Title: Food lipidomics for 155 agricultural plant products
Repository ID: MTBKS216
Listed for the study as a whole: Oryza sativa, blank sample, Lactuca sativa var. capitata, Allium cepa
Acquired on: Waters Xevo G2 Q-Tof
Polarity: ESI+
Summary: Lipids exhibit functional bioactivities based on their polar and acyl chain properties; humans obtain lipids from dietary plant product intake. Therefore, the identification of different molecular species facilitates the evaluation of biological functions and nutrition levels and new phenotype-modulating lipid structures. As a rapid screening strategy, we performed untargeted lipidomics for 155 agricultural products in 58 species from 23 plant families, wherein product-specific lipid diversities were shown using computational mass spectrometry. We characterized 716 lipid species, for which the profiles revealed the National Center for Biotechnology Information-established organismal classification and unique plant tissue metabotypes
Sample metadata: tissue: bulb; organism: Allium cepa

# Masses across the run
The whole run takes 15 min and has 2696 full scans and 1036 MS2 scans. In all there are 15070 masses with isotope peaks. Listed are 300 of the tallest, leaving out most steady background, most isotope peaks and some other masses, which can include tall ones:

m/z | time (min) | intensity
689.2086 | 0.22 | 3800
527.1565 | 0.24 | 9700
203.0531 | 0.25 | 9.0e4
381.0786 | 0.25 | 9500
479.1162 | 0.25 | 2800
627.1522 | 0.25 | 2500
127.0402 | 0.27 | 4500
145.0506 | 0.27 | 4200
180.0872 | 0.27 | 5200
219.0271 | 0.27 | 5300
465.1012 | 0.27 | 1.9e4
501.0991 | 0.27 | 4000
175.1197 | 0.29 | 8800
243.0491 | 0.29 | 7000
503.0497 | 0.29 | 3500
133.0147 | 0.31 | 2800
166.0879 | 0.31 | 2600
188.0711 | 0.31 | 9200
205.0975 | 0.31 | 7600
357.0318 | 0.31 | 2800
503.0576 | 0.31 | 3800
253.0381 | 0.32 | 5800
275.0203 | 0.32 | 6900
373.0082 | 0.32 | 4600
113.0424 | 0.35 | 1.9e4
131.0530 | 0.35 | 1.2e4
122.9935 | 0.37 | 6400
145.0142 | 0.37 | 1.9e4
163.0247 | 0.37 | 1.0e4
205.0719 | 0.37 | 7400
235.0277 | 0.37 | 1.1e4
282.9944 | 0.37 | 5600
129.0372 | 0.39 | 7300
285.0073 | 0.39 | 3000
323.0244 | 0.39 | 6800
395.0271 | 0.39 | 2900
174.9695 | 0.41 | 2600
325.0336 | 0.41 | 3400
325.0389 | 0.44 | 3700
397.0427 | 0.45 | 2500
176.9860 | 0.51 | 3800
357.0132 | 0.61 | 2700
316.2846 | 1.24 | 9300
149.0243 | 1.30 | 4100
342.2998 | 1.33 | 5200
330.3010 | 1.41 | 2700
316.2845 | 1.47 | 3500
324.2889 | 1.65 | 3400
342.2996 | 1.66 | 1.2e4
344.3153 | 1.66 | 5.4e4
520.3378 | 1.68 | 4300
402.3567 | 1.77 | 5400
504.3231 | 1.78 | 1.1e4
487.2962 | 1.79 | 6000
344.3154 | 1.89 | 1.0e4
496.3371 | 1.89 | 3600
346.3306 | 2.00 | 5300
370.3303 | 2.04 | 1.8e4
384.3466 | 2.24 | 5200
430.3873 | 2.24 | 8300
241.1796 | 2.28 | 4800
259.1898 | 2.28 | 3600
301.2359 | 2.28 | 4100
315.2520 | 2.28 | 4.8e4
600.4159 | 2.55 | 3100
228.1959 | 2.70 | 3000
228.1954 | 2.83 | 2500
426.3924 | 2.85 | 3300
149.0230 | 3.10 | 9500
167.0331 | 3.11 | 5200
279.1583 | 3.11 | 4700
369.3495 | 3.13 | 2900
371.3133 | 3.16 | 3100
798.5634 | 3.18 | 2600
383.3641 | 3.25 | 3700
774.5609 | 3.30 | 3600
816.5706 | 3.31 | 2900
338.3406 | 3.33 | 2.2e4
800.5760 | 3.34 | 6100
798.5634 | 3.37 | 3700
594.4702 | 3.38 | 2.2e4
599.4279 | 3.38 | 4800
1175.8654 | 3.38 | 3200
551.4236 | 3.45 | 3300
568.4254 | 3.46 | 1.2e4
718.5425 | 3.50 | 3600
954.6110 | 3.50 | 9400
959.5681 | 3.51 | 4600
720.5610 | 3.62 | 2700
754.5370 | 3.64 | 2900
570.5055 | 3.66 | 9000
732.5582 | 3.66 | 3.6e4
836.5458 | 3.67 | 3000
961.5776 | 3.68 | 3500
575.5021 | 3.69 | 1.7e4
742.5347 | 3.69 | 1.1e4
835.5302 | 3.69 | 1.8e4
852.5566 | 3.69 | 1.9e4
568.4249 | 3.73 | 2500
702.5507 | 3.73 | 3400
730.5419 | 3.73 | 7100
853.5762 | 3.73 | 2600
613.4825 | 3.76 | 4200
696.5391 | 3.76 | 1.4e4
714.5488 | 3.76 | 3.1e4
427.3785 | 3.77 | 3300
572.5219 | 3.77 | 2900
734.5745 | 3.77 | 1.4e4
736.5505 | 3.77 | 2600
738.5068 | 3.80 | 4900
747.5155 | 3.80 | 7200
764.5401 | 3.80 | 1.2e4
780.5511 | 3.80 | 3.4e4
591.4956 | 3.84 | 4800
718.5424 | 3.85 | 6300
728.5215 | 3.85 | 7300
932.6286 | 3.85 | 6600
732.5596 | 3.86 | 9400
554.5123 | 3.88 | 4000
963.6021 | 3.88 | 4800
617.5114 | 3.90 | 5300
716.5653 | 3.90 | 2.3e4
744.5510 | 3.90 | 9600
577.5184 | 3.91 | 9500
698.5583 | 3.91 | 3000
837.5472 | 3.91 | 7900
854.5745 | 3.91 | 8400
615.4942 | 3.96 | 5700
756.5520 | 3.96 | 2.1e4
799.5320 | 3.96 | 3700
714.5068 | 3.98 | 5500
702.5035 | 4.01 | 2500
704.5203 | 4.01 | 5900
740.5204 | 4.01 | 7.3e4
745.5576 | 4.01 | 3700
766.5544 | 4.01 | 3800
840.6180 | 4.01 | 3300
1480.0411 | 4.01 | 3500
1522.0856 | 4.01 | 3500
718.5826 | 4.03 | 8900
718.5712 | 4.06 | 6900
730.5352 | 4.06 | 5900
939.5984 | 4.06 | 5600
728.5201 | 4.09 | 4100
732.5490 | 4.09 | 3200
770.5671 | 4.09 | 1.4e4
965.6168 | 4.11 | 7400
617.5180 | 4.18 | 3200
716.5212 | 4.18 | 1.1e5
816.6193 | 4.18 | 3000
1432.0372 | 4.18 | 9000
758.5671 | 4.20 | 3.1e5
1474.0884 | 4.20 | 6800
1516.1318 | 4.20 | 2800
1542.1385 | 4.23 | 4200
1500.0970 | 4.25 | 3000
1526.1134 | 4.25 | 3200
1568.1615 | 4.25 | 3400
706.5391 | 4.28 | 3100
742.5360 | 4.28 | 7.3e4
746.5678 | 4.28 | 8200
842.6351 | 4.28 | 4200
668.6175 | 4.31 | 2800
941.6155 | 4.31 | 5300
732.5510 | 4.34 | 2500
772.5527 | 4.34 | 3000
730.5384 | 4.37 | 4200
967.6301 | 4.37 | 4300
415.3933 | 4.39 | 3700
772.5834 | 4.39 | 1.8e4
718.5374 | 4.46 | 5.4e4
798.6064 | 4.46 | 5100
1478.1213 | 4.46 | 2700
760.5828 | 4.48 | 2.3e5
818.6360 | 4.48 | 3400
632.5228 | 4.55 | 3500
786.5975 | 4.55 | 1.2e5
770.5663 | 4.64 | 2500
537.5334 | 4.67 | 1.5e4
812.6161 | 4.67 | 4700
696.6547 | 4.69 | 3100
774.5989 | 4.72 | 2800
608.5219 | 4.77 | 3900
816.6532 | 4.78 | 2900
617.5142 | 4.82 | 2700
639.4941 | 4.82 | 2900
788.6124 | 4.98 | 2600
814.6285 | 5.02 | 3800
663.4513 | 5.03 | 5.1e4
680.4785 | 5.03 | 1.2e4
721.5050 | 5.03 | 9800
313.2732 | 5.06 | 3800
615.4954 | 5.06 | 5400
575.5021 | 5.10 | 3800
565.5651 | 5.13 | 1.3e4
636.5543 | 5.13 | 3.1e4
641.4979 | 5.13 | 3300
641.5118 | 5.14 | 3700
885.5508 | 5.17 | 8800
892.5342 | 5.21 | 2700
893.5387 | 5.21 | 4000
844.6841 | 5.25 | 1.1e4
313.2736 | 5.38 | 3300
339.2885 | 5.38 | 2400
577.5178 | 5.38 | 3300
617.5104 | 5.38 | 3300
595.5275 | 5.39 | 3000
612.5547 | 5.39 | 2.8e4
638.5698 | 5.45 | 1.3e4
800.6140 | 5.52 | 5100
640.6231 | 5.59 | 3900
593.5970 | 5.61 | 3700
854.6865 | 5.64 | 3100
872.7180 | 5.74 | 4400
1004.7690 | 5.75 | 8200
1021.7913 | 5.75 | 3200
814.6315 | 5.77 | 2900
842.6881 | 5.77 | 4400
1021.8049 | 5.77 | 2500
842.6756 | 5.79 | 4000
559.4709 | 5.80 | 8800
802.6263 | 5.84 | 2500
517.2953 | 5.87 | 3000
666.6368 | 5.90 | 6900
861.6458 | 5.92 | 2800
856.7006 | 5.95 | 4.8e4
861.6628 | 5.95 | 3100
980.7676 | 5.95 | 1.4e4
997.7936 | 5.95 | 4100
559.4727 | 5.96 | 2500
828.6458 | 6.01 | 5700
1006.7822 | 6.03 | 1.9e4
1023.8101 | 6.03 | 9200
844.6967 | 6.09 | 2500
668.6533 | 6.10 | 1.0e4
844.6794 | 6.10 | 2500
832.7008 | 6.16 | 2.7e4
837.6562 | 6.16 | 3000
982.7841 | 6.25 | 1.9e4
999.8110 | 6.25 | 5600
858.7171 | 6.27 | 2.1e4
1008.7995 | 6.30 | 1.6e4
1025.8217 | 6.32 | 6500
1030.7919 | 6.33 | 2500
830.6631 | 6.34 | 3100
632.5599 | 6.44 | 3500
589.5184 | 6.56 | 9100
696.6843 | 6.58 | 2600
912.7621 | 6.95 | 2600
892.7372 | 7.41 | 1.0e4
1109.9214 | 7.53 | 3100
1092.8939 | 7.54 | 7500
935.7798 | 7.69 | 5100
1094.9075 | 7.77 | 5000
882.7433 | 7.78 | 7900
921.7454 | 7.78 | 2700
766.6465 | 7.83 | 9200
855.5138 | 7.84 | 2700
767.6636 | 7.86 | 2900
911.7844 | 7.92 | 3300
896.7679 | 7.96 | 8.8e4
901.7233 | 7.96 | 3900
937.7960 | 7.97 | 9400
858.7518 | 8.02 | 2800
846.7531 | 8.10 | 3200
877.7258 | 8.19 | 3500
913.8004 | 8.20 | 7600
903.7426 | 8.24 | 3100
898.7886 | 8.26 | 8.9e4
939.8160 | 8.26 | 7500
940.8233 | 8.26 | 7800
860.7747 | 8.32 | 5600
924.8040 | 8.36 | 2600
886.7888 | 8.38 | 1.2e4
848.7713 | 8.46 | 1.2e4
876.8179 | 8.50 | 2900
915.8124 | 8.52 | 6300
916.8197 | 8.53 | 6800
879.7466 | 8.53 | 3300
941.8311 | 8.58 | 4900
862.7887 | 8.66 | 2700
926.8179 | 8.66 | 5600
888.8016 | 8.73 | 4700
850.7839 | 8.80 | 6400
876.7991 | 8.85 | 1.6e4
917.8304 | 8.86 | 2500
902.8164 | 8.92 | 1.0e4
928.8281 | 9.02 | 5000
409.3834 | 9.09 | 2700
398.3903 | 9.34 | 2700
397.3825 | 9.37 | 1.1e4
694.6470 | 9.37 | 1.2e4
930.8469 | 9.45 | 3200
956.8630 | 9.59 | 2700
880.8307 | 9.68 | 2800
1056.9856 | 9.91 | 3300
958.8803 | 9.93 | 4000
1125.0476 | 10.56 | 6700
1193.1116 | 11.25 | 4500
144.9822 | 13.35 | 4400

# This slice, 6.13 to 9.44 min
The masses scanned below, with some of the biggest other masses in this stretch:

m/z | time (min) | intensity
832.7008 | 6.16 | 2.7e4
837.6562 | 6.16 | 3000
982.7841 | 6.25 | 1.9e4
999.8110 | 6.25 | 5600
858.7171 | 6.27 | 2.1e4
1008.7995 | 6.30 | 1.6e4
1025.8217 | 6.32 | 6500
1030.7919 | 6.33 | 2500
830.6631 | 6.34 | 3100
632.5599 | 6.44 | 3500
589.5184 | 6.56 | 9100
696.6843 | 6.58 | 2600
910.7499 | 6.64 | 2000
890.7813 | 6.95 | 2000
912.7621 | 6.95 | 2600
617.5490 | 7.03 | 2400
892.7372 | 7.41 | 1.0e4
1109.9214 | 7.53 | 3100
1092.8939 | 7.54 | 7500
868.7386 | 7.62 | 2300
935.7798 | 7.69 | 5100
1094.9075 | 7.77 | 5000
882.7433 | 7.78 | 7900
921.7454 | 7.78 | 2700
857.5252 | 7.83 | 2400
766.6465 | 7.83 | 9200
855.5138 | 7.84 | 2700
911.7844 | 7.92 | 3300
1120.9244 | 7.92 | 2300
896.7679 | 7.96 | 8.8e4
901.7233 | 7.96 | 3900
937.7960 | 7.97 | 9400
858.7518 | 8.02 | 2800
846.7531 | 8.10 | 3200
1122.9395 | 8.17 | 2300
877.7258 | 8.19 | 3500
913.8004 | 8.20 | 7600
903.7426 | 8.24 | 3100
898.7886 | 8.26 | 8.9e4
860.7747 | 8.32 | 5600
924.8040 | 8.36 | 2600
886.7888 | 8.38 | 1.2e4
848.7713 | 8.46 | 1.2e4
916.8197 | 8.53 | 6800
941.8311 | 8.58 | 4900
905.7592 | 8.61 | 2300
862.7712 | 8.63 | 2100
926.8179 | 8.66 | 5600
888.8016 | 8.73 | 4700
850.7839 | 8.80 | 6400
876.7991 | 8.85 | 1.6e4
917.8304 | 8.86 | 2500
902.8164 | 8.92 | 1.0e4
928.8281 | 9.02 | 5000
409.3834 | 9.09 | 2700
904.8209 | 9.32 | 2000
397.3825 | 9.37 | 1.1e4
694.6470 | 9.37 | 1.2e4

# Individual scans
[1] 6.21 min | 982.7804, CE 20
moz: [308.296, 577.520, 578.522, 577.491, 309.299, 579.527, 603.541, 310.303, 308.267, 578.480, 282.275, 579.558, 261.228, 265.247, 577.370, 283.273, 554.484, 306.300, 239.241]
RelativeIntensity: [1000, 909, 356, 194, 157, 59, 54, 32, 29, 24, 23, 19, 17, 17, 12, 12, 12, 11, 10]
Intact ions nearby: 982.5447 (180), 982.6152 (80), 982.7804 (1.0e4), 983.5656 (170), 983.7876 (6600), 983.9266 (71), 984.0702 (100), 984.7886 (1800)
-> Likely formula C57H108NO9P ([M+H]+, ion C57H109NO9P+). Estimated probability 0.92.
Possible structures for C57H108NO9P [M+H]+ (probability): 0.12 CCCCCCCCC=CCCCCCCCC(=O)NCCOP(=O)(O)OCC(COC(=O)CCCCCCCCCCCCCCC)OC(=O)CCCCCCCC=CCCCCCCCC; 0.12 CCCCCCCCC=CCCCCCCCC(=O)NCCOP(=O)(O)OCC(COC(=O)CCCCCCCC=CCCCCCCCC)OC(=O)CCCCCCCCCCCCCCC; 0.04 CCCCC=CCCCCCCCC(=O)OC(COC(=O)CCCCCCCCCCCCCCCCCCC)COP(=O)(O)OCCNC(=O)CCCCCCCCCC=CCCCCCC; 0.72 not listed
Fragment ions: 603.541: C39H71O4+; 577.520: C37H69O4+; 308.296: C20H38NO+

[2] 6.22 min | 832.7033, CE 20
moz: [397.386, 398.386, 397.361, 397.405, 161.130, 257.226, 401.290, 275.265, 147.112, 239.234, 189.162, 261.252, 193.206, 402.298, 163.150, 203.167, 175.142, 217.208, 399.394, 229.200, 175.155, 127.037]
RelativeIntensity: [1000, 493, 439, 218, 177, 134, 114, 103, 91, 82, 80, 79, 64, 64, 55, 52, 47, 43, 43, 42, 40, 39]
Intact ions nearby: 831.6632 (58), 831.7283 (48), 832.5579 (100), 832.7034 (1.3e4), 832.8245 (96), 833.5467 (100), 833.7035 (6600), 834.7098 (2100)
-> [M+NH4]+ of C51H90O7; probably Sitoindoside I, CCCCCCCCCCCCCCCC(=O)OCC1OC(OC2CCC3(C)C(=CCC4C3CCC3(C)C(C(C)CCC(CC)C(C)C)CCC43)C2)C(O)C(O)C1O or a near isomer. Estimated probability 0.76.
Possible structures for C51H90O7 [M+NH4]+ (probability): 0.46 Sitoindoside I, CCCCCCCCCCCCCCCC(=O)OCC1OC(OC2CCC3(C)C(=CCC4C3CCC3(C)C(C(C)CCC(CC)C(C)C)CCC43)C2)C(O)C(O)C1O; 0.54 not listed
Fragment ions: 402.298: C25H40NO3+; 401.290: C22H41O6+; 397.405: C26H53O2+; 397.386: C29H49+; 257.226: C19H29+; 239.234: C16H31O+; 189.162: C14H21+

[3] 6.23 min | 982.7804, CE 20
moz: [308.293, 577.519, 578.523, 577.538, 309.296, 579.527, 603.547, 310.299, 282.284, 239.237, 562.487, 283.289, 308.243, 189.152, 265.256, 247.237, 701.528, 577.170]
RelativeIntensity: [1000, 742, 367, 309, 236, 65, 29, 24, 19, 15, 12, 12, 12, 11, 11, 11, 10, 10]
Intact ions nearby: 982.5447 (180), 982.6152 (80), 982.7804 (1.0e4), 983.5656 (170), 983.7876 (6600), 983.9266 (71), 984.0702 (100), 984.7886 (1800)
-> Likely formula C57H108NO9P ([M+H]+, ion C57H109NO9P+). Estimated probability 0.92. Likely class: Glycerophospholipids.
Possible structures for C57H108NO9P [M+H]+ (probability): 0.12 CCCCCCCCC=CCCCCCCCC(=O)NCCOP(=O)(O)OCC(COC(=O)CCCCCCCCCCCCCCC)OC(=O)CCCCCCCC=CCCCCCCCC; 0.12 CCCCCCCCC=CCCCCCCCC(=O)NCCOP(=O)(O)OCC(COC(=O)CCCCCCCC=CCCCCCCCC)OC(=O)CCCCCCCCCCCCCCC; 0.04 CCCCC=CCCCCCCCC(=O)OC(COC(=O)CCCCCCCCCCCCCCCCCCC)COP(=O)(O)OCCNC(=O)CCCCCCCCCC=CCCCCCC; 0.72 not listed
Fragment ions: 577.538: C34H74O4P+; 577.519: C37H69O4+; 308.293: C20H38NO+

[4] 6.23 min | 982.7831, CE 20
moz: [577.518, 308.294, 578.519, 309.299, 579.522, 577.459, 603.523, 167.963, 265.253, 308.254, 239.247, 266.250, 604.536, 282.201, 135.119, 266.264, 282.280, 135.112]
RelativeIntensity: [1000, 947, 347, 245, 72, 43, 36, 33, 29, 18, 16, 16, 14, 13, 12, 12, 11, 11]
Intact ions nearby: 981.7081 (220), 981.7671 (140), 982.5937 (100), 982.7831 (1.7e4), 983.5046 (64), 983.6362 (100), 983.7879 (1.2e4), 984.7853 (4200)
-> Likely formula C57H108NO9P ([M+H]+, ion C57H109NO9P+). Estimated probability 0.93.
Possible structures for C57H108NO9P [M+H]+ (probability): 0.12 CCCCCCCCC=CCCCCCCCC(=O)NCCOP(=O)(O)OCC(COC(=O)CCCCCCCCCCCCCCC)OC(=O)CCCCCCCC=CCCCCCCCC; 0.12 CCCCCCCCC=CCCCCCCCC(=O)NCCOP(=O)(O)OCC(COC(=O)CCCCCCCC=CCCCCCCCC)OC(=O)CCCCCCCCCCCCCCC; 0.04 CCCCC=CCCCCCCCC(=O)OC(COC(=O)CCCCCCCCCCCCCCCCCCC)COP(=O)(O)OCCNC(=O)CCCCCCCCCC=CCCCCCC; 0.72 not listed
Fragment ions: 577.518: C37H69O4+; 577.459: C32H66O6P+; 308.294: C20H38NO+

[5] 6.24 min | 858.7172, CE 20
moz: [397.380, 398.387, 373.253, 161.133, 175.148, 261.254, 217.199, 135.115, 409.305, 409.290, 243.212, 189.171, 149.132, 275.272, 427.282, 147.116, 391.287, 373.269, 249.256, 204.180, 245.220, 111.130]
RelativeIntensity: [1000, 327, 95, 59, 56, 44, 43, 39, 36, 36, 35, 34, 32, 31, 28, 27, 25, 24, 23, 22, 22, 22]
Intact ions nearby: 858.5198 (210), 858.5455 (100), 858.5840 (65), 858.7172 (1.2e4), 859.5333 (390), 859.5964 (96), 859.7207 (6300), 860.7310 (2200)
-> [M+NH4]+ of C53H92O7; probably Sitoindoside II, CCCCCCCCC=CCCCCCCCC(=O)OCC1OC(OC2CCC3(C)C(=CCC4C3CCC3(C)C(C(C)CCC(CC)C(C)C)CCC43)C2)C(O)C(O)C1O or a near isomer. Estimated probability 0.76. Likely class: Steroids and steroid derivatives.
Possible structures for C53H92O7 [M+NH4]+ (probability): 0.41 Sitoindoside II, CCCCCCCCC=CCCCCCCCC(=O)OCC1OC(OC2CCC3(C)C(=CCC4C3CCC3(C)C(C(C)CCC(CC)C(C)C)CCC43)C2)C(O)C(O)C1O; 0.05 CCCCCCCCCC=CCCCCCCCC(=O)OCC1OC(OC2CCC3(C)C(=CCC4C3CCC3(C)C(C(C)CCC(C)C(C)C)CCC43)C2)C(O)C(O)C1O; 0.04 CCCCCCCCCCCCCCCCCCC(=O)OCC1OC(OC2CCC3(C)C(=CCC4C3CCC3(C)C(C(C)C=CC(C)C(C)C)CCC43)C2)C(O)C(O)C1O; 0.50 not listed
Fragment ions: 397.380: C29H49+; 373.253: C27H33O+; 175.148: C13H19+; 161.133: C12H17+

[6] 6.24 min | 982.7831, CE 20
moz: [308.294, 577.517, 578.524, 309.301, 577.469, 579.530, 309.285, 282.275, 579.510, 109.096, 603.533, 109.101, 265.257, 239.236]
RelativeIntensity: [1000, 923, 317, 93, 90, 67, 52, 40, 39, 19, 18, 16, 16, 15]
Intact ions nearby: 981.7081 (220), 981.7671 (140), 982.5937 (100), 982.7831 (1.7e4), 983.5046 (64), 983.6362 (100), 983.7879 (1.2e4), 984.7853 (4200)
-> Likely formula C57H108NO9P ([M+H]+, ion C57H109NO9P+). Estimated probability 0.93.
Possible structures for C57H108NO9P [M+H]+ (probability): 0.12 CCCCCCCCC=CCCCCCCCC(=O)NCCOP(=O)(O)OCC(COC(=O)CCCCCCCCCCCCCCC)OC(=O)CCCCCCCC=CCCCCCCCC; 0.12 CCCCCCCCC=CCCCCCCCC(=O)NCCOP(=O)(O)OCC(COC(=O)CCCCCCCC=CCCCCCCCC)OC(=O)CCCCCCCCCCCCCCC; 0.04 CCCCC=CCCCCCCCC(=O)OC(COC(=O)CCCCCCCCCCCCCCCCCCC)COP(=O)(O)OCCNC(=O)CCCCCCCCCC=CCCCCCC; 0.72 not listed
Fragment ions: 308.294: C20H38NO+

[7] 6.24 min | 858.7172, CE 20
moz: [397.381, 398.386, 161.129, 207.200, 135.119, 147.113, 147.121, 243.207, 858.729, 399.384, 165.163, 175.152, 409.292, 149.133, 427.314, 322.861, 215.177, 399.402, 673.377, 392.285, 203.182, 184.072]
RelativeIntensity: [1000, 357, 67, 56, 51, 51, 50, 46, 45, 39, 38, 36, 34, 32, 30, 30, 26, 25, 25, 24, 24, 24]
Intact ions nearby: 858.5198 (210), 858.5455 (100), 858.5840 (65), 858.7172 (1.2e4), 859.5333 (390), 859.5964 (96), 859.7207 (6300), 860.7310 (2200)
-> [M+NH4]+ of C53H92O7; a weak lead is Sitoindoside II, CCCCCCCCC=CCCCCCCCC(=O)OCC1OC(OC2CCC3(C)C(=CCC4C3CCC3(C)C(C(C)CCC(CC)C(C)C)CCC43)C2)C(O)C(O)C1O or something close to it. Estimated probability 0.67.
Fragment ions: 397.381: C29H49+

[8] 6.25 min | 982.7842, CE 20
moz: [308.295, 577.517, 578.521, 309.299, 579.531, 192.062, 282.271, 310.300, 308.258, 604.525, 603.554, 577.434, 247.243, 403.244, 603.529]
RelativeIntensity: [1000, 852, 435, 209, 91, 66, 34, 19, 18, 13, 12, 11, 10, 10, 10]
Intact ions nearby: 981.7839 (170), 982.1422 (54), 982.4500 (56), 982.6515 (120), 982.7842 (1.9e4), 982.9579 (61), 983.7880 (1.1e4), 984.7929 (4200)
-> Likely formula C57H108NO9P ([M+H]+, ion C57H109NO9P+). Estimated probability 0.93.
Possible structures for C57H108NO9P [M+H]+ (probability): 0.12 CCCCCCCCC=CCCCCCCCC(=O)NCCOP(=O)(O)OCC(COC(=O)CCCCCCCCCCCCCCC)OC(=O)CCCCCCCC=CCCCCCCCC; 0.12 CCCCCCCCC=CCCCCCCCC(=O)NCCOP(=O)(O)OCC(COC(=O)CCCCCCCC=CCCCCCCCC)OC(=O)CCCCCCCCCCCCCCC; 0.04 CCCCC=CCCCCCCCC(=O)OC(COC(=O)CCCCCCCCCCCCCCCCCCC)COP(=O)(O)OCCNC(=O)CCCCCCCCCC=CCCCCCC; 0.72 not listed
Fragment ions: 308.295: C20H38NO+

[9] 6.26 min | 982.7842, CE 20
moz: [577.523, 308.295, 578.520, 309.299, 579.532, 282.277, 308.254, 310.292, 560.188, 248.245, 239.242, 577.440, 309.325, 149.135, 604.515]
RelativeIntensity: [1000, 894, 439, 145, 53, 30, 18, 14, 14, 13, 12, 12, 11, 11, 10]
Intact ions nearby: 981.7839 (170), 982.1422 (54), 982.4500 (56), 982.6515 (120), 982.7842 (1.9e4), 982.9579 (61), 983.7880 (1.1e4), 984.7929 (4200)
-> Likely formula C57H108NO9P ([M+H]+, ion C57H109NO9P+). Estimated probability 0.93.
Possible structures for C57H108NO9P [M+H]+ (probability): 0.12 CCCCCCCCC=CCCCCCCCC(=O)NCCOP(=O)(O)OCC(COC(=O)CCCCCCCCCCCCCCC)OC(=O)CCCCCCCC=CCCCCCCCC; 0.12 CCCCCCCCC=CCCCCCCCC(=O)NCCOP(=O)(O)OCC(COC(=O)CCCCCCCC=CCCCCCCCC)OC(=O)CCCCCCCCCCCCCCC; 0.04 CCCCC=CCCCCCCCC(=O)OC(COC(=O)CCCCCCCCCCCCCCCCCCC)COP(=O)(O)OCCNC(=O)CCCCCCCCCC=CCCCCCC; 0.72 not listed
Fragment ions: 577.523: C37H69O4+; 308.295: C20H38NO+

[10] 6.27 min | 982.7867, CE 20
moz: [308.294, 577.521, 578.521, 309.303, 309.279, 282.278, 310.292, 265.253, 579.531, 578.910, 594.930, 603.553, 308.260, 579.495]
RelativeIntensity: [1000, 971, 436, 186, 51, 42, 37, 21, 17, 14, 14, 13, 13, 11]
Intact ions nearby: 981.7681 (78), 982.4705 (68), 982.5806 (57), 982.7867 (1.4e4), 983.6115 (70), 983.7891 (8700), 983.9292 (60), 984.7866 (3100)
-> Likely formula C57H108NO9P ([M+H]+, ion C57H109NO9P+). Estimated probability 0.93.
Possible structures for C57H108NO9P [M+H]+ (probability): 0.12 CCCCCCCCC=CCCCCCCCC(=O)NCCOP(=O)(O)OCC(COC(=O)CCCCCCCCCCCCCCC)OC(=O)CCCCCCCC=CCCCCCCCC; 0.12 CCCCCCCCC=CCCCCCCCC(=O)NCCOP(=O)(O)OCC(COC(=O)CCCCCCCC=CCCCCCCCC)OC(=O)CCCCCCCCCCCCCCC; 0.04 CCCCC=CCCCCCCCC(=O)OC(COC(=O)CCCCCCCCCCCCCCCCCCC)COP(=O)(O)OCCNC(=O)CCCCCCCCCC=CCCCCCC; 0.72 not listed
Fragment ions: 577.521: C37H69O4+; 309.279: C20H37O2+; 308.294: C20H38NO+; 282.278: C18H36NO+

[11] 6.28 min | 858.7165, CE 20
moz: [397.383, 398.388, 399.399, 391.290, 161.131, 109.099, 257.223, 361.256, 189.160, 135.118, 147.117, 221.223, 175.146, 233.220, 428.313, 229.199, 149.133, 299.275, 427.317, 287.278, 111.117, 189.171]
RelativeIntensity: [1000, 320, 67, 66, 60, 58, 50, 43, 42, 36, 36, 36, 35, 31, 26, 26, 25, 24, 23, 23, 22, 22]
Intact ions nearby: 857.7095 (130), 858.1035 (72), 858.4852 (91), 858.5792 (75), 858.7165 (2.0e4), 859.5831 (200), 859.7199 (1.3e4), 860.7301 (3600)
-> [M+NH4]+ of C53H92O7; probably Sitoindoside II, CCCCCCCCC=CCCCCCCCC(=O)OCC1OC(OC2CCC3(C)C(=CCC4C3CCC3(C)C(C(C)CCC(CC)C(C)C)CCC43)C2)C(O)C(O)C1O or a near isomer. Estimated probability 0.76.
Possible structures for C53H92O7 [M+NH4]+ (probability): 0.21 Sitoindoside II, CCCCCCCCC=CCCCCCCCC(=O)OCC1OC(OC2CCC3(C)C(=CCC4C3CCC3(C)C(C(C)CCC(CC)C(C)C)CCC43)C2)C(O)C(O)C1O; 0.06 CCCCCCCCCC=CCCCCCCCC(=O)OCC1OC(OC2CCC3(C)C(=CCC4C3CCC3(C)C(C(C)CCC(C)C(C)C)CCC43)C2)C(O)C(O)C1O; 0.05 CCCCCCCCCCCCCCCCCCC(=O)OCC1OC(OC2CCC3(C)C(=CCC4C3CCC3(C)C(C(C)C=CC(C)C(C)C)CCC43)C2)C(O)C(O)C1O; 0.04 C=C(C)C(CC)CCC(C)C1CCC2C3CC=C4CC(OC5OC(COC(=O)CCCCCCCCCCCCCCCCC)C(O)C(O)C5O)CCC4(C)C3CCC12C; 0.64 not listed
Fragment ions: 399.399: C29H51+; 397.383: C29H49+; 161.131: C12H17+

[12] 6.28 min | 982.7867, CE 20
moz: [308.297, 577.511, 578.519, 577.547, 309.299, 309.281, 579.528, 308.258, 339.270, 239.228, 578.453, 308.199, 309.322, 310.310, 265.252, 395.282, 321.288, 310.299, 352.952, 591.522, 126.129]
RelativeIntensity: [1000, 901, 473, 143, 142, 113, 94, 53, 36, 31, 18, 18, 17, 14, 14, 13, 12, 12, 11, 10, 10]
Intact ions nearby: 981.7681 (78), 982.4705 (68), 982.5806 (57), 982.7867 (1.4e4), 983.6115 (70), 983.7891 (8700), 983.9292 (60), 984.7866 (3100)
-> Likely formula C57H108NO9P ([M+H]+, ion C57H109NO9P+). Estimated probability 0.91.
Possible structures for C57H108NO9P [M+H]+ (probability): 0.12 CCCCCCCCC=CCCCCCCCC(=O)NCCOP(=O)(O)OCC(COC(=O)CCCCCCCCCCCCCCC)OC(=O)CCCCCCCC=CCCCCCCCC; 0.12 CCCCCCCCC=CCCCCCCCC(=O)NCCOP(=O)(O)OCC(COC(=O)CCCCCCCC=CCCCCCCCC)OC(=O)CCCCCCCCCCCCCCC; 0.04 CCCCC=CCCCCCCCC(=O)OC(COC(=O)CCCCCCCCCCCCCCCCCCC)COP(=O)(O)OCCNC(=O)CCCCCCCCCC=CCCCCCC; 0.72 not listed
Fragment ions: 309.281: C20H37O2+; 308.297: C20H38NO+; 308.258: C19H34NO2+

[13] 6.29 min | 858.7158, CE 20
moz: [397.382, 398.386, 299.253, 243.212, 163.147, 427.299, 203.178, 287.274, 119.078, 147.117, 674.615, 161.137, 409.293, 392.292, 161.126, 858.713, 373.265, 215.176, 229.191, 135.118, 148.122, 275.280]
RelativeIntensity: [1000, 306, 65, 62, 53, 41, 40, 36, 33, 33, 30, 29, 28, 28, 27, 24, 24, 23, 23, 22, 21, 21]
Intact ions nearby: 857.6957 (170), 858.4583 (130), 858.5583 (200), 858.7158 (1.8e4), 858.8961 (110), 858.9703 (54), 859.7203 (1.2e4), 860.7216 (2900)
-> [M+NH4]+ of C53H92O7; a weak lead is Sitoindoside II, CCCCCCCCC=CCCCCCCCC(=O)OCC1OC(OC2CCC3(C)C(=CCC4C3CCC3(C)C(C(C)CCC(CC)C(C)C)CCC43)C2)C(O)C(O)C1O or something close to it. Estimated probability 0.53.
Fragment ions: 858.713: C53H96NO7+ (precursor); 427.299: C31H39O+; 397.382: C29H49+; 243.212: C18H27+; 203.178: C15H23+; 163.147: C12H19+

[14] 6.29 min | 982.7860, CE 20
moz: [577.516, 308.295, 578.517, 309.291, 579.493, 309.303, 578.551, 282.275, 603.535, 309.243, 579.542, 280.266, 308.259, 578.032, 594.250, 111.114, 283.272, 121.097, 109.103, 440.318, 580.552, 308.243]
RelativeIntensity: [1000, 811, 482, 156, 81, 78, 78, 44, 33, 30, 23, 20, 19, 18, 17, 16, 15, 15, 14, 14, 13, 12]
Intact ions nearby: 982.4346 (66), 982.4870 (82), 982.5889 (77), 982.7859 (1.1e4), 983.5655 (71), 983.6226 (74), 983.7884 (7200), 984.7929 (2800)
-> Likely formula C57H108NO9P ([M+H]+, ion C57H109NO9P+). Estimated probability 0.91. Likely class: Glycerophospholipids.
Possible structures for C57H108NO9P [M+H]+ (probability): 0.12 CCCCCCCCC=CCCCCCCCC(=O)NCCOP(=O)(O)OCC(COC(=O)CCCCCCCCCCCCCCC)OC(=O)CCCCCCCC=CCCCCCCCC; 0.12 CCCCCCCCC=CCCCCCCCC(=O)NCCOP(=O)(O)OCC(COC(=O)CCCCCCCC=CCCCCCCCC)OC(=O)CCCCCCCCCCCCCCC; 0.04 CCCCC=CCCCCCCCC(=O)OC(COC(=O)CCCCCCCCCCCCCCCCCCC)COP(=O)(O)OCCNC(=O)CCCCCCCCCC=CCCCCCC; 0.72 not listed
Fragment ions: 578.551: C37H72NO3+; 308.295: C20H38NO+

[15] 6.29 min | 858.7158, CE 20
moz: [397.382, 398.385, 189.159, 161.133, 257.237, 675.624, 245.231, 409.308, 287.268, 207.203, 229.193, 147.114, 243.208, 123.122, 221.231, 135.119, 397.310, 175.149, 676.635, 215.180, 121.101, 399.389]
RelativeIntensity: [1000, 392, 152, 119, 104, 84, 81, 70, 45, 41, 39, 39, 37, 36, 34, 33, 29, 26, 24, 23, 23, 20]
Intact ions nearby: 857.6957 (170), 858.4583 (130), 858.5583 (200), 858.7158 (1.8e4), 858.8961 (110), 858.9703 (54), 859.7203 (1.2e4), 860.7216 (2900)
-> [M+NH4]+ of C53H92O7; probably Sitoindoside II, CCCCCCCCC=CCCCCCCCC(=O)OCC1OC(OC2CCC3(C)C(=CCC4C3CCC3(C)C(C(C)CCC(CC)C(C)C)CCC43)C2)C(O)C(O)C1O or a near isomer. Estimated probability 0.76.
Possible structures for C53H92O7 [M+NH4]+ (probability): 0.24 Sitoindoside II, CCCCCCCCC=CCCCCCCCC(=O)OCC1OC(OC2CCC3(C)C(=CCC4C3CCC3(C)C(C(C)CCC(CC)C(C)C)CCC43)C2)C(O)C(O)C1O; 0.04 CCCCCCCCCC=CCCCCCCCC(=O)OCC1OC(OC2CCC3(C)C(=CCC4C3CCC3(C)C(C(C)CCC(C)C(C)C)CCC43)C2)C(O)C(O)C1O; 0.03 CCCCCCCCCCCCCCCCCCC(=O)OCC1OC(OC2CCC3(C)C(=CCC4C3CCC3(C)C(C(C)C=CC(C)C(C)C)CCC43)C2)C(O)C(O)C1O; 0.69 not listed
Fragment ions: 675.624: C44H83O4+; 409.308: C28H41O2+; 397.382: C29H49+; 161.133: C12H17+

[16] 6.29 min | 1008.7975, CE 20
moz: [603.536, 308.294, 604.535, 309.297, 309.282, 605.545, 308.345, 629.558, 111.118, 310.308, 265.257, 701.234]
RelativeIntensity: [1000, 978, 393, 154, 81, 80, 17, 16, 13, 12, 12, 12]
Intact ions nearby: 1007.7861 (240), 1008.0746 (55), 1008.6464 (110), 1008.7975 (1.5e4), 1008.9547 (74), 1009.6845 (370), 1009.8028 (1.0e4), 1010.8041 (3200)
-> Likely formula C59H110NO9P ([M+H]+, ion C59H111NO9P+). Estimated probability 0.97.
Fragment ions: 603.536: C39H71O4+; 308.294: C20H38NO+

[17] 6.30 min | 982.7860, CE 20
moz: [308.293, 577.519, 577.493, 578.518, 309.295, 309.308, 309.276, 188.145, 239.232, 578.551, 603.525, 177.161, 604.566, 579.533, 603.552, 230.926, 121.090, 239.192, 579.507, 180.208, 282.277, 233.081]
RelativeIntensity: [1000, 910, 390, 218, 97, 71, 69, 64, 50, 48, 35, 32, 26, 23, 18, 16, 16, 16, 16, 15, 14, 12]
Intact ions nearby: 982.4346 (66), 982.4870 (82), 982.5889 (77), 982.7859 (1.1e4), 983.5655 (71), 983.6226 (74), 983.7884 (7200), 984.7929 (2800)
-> Likely formula C57H108NO9P ([M+H]+, ion C57H109NO9P+). Estimated probability 0.89.
Possible structures for C57H108NO9P [M+H]+ (probability): 0.12 CCCCCCCCC=CCCCCCCCC(=O)NCCOP(=O)(O)OCC(COC(=O)CCCCCCCCCCCCCCC)OC(=O)CCCCCCCC=CCCCCCCCC; 0.12 CCCCCCCCC=CCCCCCCCC(=O)NCCOP(=O)(O)OCC(COC(=O)CCCCCCCC=CCCCCCCCC)OC(=O)CCCCCCCCCCCCCCC; 0.04 CCCCC=CCCCCCCCC(=O)OC(COC(=O)CCCCCCCCCCCCCCCCCCC)COP(=O)(O)OCCNC(=O)CCCCCCCCCC=CCCCCCC; 0.72 not listed
Fragment ions: 578.551: C37H72NO3+; 577.519: C37H69O4+; 577.493: C33H70O5P+; 309.276: C20H37O2+; 308.293: C20H38NO+; 188.145: C13H18N+

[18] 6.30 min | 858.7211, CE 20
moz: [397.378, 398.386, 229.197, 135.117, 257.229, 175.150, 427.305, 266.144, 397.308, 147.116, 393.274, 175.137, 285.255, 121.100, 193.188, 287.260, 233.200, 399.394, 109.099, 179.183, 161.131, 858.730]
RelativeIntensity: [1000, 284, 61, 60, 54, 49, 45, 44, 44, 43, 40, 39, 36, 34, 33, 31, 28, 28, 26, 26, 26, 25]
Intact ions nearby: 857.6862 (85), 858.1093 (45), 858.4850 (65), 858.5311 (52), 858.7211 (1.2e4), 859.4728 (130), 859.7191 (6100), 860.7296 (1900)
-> The ion is C53H96NO7+. Some main peaks are unassigned, so the spectrum may be mixed.

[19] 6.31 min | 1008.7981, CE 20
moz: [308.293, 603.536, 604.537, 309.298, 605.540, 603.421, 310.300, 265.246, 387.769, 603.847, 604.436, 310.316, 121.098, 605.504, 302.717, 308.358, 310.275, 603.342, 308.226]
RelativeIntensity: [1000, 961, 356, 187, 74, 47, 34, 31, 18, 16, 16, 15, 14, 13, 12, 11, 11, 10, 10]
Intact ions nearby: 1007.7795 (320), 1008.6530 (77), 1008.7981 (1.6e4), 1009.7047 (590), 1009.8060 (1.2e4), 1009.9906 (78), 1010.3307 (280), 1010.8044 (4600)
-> Likely formula C59H110NO9P ([M+H]+, ion C59H111NO9P+). Estimated probability 0.97.
Fragment ions: 603.536: C39H71O4+; 308.293: C20H38NO+

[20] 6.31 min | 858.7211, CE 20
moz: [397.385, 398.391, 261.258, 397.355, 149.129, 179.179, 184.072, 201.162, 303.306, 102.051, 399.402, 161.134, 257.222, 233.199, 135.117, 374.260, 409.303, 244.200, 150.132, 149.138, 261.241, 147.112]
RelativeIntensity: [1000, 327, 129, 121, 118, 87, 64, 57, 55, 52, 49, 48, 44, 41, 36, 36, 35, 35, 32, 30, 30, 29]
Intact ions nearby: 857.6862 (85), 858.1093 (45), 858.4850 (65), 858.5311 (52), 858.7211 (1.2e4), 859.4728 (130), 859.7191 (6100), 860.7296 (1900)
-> [M+NH4]+ of C53H92O7; a weak lead is Sitoindoside II, CCCCCCCCC=CCCCCCCCC(=O)OCC1OC(OC2CCC3(C)C(=CCC4C3CCC3(C)C(C(C)CCC(CC)C(C)C)CCC43)C2)C(O)C(O)C1O or something close to it. Estimated probability 0.53.
Fragment ions: 399.402: C29H51+; 397.385: C29H49+; 303.306: C22H39+; 261.258: C19H33+; 201.162: C15H21+; 179.179: C13H23+; 161.134: C12H17+

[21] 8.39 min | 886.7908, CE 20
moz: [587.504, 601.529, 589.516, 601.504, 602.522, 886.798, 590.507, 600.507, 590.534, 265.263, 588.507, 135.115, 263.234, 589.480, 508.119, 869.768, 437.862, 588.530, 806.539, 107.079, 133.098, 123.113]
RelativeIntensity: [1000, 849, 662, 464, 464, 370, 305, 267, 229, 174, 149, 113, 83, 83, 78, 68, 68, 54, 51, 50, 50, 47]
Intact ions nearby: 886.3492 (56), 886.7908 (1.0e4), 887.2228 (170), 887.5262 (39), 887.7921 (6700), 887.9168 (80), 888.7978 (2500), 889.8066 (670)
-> The ion is C56H104NO6+. Estimated probability 0.95.
Fragment ions: 869.768: C56H101O6+ (NH3 lost); 590.534: C34H72NO6+; 589.516: C38H69O4+; 589.480: C37H65O5+; 588.530: C38H70NO3+; 587.504: C38H67O4+

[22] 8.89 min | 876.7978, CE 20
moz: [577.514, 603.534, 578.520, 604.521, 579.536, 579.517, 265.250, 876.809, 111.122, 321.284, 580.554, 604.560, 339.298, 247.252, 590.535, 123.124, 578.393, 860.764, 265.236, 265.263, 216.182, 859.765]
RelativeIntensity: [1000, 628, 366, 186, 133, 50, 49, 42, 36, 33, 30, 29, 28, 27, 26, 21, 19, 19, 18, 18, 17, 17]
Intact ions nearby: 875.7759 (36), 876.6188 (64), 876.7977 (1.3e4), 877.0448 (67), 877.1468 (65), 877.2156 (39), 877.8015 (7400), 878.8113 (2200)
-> The ion is C55H106NO6+. Estimated probability 0.99.
Fragment ions: 876.809: C55H106NO6+ (precursor); 603.534: C39H71O4+; 579.536: C37H71O4+; 577.514: C37H69O4+; 265.250: C18H33O+

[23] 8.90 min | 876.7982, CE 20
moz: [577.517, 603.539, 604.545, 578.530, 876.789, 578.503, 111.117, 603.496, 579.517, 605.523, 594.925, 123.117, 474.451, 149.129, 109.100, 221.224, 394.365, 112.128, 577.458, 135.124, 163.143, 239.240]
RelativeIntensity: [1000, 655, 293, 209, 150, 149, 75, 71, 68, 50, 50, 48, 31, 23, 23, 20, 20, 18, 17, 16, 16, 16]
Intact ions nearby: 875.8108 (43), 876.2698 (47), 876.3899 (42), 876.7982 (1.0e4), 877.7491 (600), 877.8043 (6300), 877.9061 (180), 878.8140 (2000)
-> Lipid: TG 52:2 (C55H102O6, [M+NH4]+).
Fragment ions: 603.539: C39H71O4+; 577.517: C37H69O4+; 123.117: C9H15+; 111.117: C8H15+

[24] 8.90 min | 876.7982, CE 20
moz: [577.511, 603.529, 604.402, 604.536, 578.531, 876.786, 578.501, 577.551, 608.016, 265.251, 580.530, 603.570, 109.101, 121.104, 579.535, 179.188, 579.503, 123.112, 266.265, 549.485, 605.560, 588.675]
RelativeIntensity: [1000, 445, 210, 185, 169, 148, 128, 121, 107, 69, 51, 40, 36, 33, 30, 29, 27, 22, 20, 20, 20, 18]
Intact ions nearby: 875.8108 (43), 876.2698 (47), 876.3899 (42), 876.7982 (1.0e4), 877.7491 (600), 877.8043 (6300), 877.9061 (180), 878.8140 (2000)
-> The ion is C55H106NO6+. Estimated probability 0.98.
Fragment ions: 604.536: C38H70NO4+; 603.570: C40H75O3+; 603.529: C39H71O4+; 580.530: C36H70NO4+; 577.551: C38H73O3+; 265.251: C18H33O+

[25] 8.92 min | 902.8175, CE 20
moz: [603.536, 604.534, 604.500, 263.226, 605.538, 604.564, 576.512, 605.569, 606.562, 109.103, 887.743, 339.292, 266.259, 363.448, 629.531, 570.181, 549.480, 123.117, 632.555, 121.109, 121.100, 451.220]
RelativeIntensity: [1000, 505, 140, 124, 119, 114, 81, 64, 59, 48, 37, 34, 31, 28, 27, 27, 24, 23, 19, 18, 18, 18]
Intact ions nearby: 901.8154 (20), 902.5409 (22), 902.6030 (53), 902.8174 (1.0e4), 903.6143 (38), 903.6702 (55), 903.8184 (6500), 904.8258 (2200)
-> The ion is C57H108NO6+. Estimated probability 1.00.
Fragment ions: 604.564: C39H74NO3+; 604.534: C38H70NO4+; 604.500: C37H66NO5+; 603.536: C39H71O4+; 109.103: C8H13+

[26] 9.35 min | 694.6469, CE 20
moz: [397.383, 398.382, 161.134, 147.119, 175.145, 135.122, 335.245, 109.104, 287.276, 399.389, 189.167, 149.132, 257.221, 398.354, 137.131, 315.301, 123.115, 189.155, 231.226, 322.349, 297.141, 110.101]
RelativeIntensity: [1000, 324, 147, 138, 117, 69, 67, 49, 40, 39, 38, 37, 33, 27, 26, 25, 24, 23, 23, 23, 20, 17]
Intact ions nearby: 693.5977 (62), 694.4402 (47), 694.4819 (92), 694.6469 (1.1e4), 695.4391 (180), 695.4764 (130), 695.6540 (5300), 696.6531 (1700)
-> The ion is C47H84NO2+. Estimated probability 1.00.
Fragment ions: 398.382: C28H48N+; 397.383: C29H49+; 161.134: C12H17+

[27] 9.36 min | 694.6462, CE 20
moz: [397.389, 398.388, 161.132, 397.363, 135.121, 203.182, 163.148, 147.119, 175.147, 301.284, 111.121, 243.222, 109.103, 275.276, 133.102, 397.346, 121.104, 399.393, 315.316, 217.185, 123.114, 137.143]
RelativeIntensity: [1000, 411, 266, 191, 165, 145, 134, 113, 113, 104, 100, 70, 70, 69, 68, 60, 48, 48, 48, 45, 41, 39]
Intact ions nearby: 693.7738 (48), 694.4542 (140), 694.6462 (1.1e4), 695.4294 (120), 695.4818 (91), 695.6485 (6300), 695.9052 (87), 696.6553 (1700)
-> The ion is C47H84NO2+. Estimated probability 1.00.
Fragment ions: 397.346: C28H45O+; 275.276: C20H35+; 175.147: C13H19+; 163.148: C12H19+; 161.132: C12H17+; 133.102: C10H13+; 109.103: C8H13+

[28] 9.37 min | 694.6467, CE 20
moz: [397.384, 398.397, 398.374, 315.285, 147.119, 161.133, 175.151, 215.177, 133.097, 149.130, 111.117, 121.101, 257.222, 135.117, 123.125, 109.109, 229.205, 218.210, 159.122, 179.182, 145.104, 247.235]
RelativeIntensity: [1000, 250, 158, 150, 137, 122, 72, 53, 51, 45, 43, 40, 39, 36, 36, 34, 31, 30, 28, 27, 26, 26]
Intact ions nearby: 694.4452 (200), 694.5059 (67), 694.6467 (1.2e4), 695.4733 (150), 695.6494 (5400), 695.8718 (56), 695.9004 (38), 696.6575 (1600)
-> The ion is C47H84NO2+. Estimated probability 0.97.
Fragment ions: 398.397: C25H52NO2+; 398.374: C28H48N+; 397.384: C29H49+; 161.133: C12H17+; 121.101: C9H13+; 111.117: C8H15+

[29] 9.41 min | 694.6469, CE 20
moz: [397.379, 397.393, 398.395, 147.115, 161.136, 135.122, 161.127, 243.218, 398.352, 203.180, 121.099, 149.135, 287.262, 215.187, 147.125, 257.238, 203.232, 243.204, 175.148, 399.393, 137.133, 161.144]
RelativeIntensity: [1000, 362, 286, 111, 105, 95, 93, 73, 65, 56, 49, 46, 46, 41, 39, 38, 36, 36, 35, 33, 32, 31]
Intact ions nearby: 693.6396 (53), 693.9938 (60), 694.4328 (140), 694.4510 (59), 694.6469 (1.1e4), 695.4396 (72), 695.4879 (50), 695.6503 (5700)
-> The ion is C47H84NO2+. Estimated probability 0.94.
Fragment ions: 397.379: C29H49+; 203.180: C15H23+; 147.115: C11H15+

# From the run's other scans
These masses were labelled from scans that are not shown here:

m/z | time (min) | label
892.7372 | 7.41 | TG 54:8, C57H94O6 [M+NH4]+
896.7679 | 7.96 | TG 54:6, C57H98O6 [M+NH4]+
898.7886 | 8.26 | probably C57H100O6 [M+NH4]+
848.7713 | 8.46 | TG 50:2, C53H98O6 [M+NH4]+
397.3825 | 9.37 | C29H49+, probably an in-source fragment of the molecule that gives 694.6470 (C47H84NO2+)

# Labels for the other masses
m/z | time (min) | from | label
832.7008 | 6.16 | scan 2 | likely Sitoindoside I or an isomer, C51H90O7 [M+NH4]+
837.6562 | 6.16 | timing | probably [M+Na]+ of the molecule that gives 832.7008 (likely Sitoindoside I or an isomer)
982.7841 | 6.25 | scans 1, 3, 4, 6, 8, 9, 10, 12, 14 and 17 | probably C57H108NO9P [M+H]+
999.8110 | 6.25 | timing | probably [M+NH4]+ of the molecule that gives 982.7841 (C57H108NO9P)
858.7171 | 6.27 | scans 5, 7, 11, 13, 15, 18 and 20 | likely Sitoindoside II or an isomer, C53H92O7 [M+NH4]+
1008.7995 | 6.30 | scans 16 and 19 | probably C59H110NO9P [M+H]+
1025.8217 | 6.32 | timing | probably [M+NH4]+ of the molecule that gives 1008.7995 (C59H110NO9P)
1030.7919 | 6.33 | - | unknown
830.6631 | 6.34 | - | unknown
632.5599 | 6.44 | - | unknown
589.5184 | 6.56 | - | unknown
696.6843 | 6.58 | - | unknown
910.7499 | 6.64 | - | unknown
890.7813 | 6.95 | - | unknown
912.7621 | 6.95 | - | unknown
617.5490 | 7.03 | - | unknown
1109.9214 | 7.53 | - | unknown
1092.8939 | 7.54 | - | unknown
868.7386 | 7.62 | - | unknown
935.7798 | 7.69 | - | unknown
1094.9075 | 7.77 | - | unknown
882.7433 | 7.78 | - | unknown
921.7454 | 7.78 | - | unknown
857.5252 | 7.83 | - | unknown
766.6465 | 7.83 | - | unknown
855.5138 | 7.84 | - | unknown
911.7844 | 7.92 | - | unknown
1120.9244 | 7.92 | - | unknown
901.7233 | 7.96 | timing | probably [M+Na]+ of the molecule that gives 896.7679 (TG 54:6)
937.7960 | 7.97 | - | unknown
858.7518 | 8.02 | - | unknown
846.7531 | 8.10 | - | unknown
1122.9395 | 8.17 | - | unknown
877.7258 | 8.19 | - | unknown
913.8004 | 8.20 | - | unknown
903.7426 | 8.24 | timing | probably [M+Na]+ of the molecule that gives 898.7886 (C57H100O6)
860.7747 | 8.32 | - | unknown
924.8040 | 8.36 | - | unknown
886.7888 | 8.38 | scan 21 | C56H104NO6+
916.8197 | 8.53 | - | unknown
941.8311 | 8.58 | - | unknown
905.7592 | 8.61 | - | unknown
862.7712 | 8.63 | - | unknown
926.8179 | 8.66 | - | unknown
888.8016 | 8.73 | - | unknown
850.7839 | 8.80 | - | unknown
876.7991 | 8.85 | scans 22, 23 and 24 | TG 52:2, C55H102O6 [M+NH4]+
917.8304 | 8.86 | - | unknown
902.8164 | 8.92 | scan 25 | C57H108NO6+
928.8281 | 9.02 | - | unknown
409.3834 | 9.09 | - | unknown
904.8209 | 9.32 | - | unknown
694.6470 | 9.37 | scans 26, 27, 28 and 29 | C47H84NO2+

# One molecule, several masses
- At 6.16 min, 2 masses probably come from one molecule, likely Sitoindoside I or an isomer (C51H90O7): 832.7008 [M+NH4]+ and 837.6562 [M+Na]+.
- At 6.25 min, 2 masses probably come from one molecule, C57H108NO9P: 982.7841 [M+H]+ and 999.8110 [M+NH4]+.
- At 6.30 min, 2 masses probably come from one molecule, C59H110NO9P: 1008.7995 [M+H]+ and 1025.8217 [M+NH4]+.
- At 7.96 min, 2 masses probably come from one molecule, TG 54:6 (C57H98O6): 896.7679 [M+NH4]+ and 901.7233 [M+Na]+.
- At 8.26 min, 2 masses probably come from one molecule, C57H100O6: 898.7886 [M+NH4]+ and 903.7426 [M+Na]+.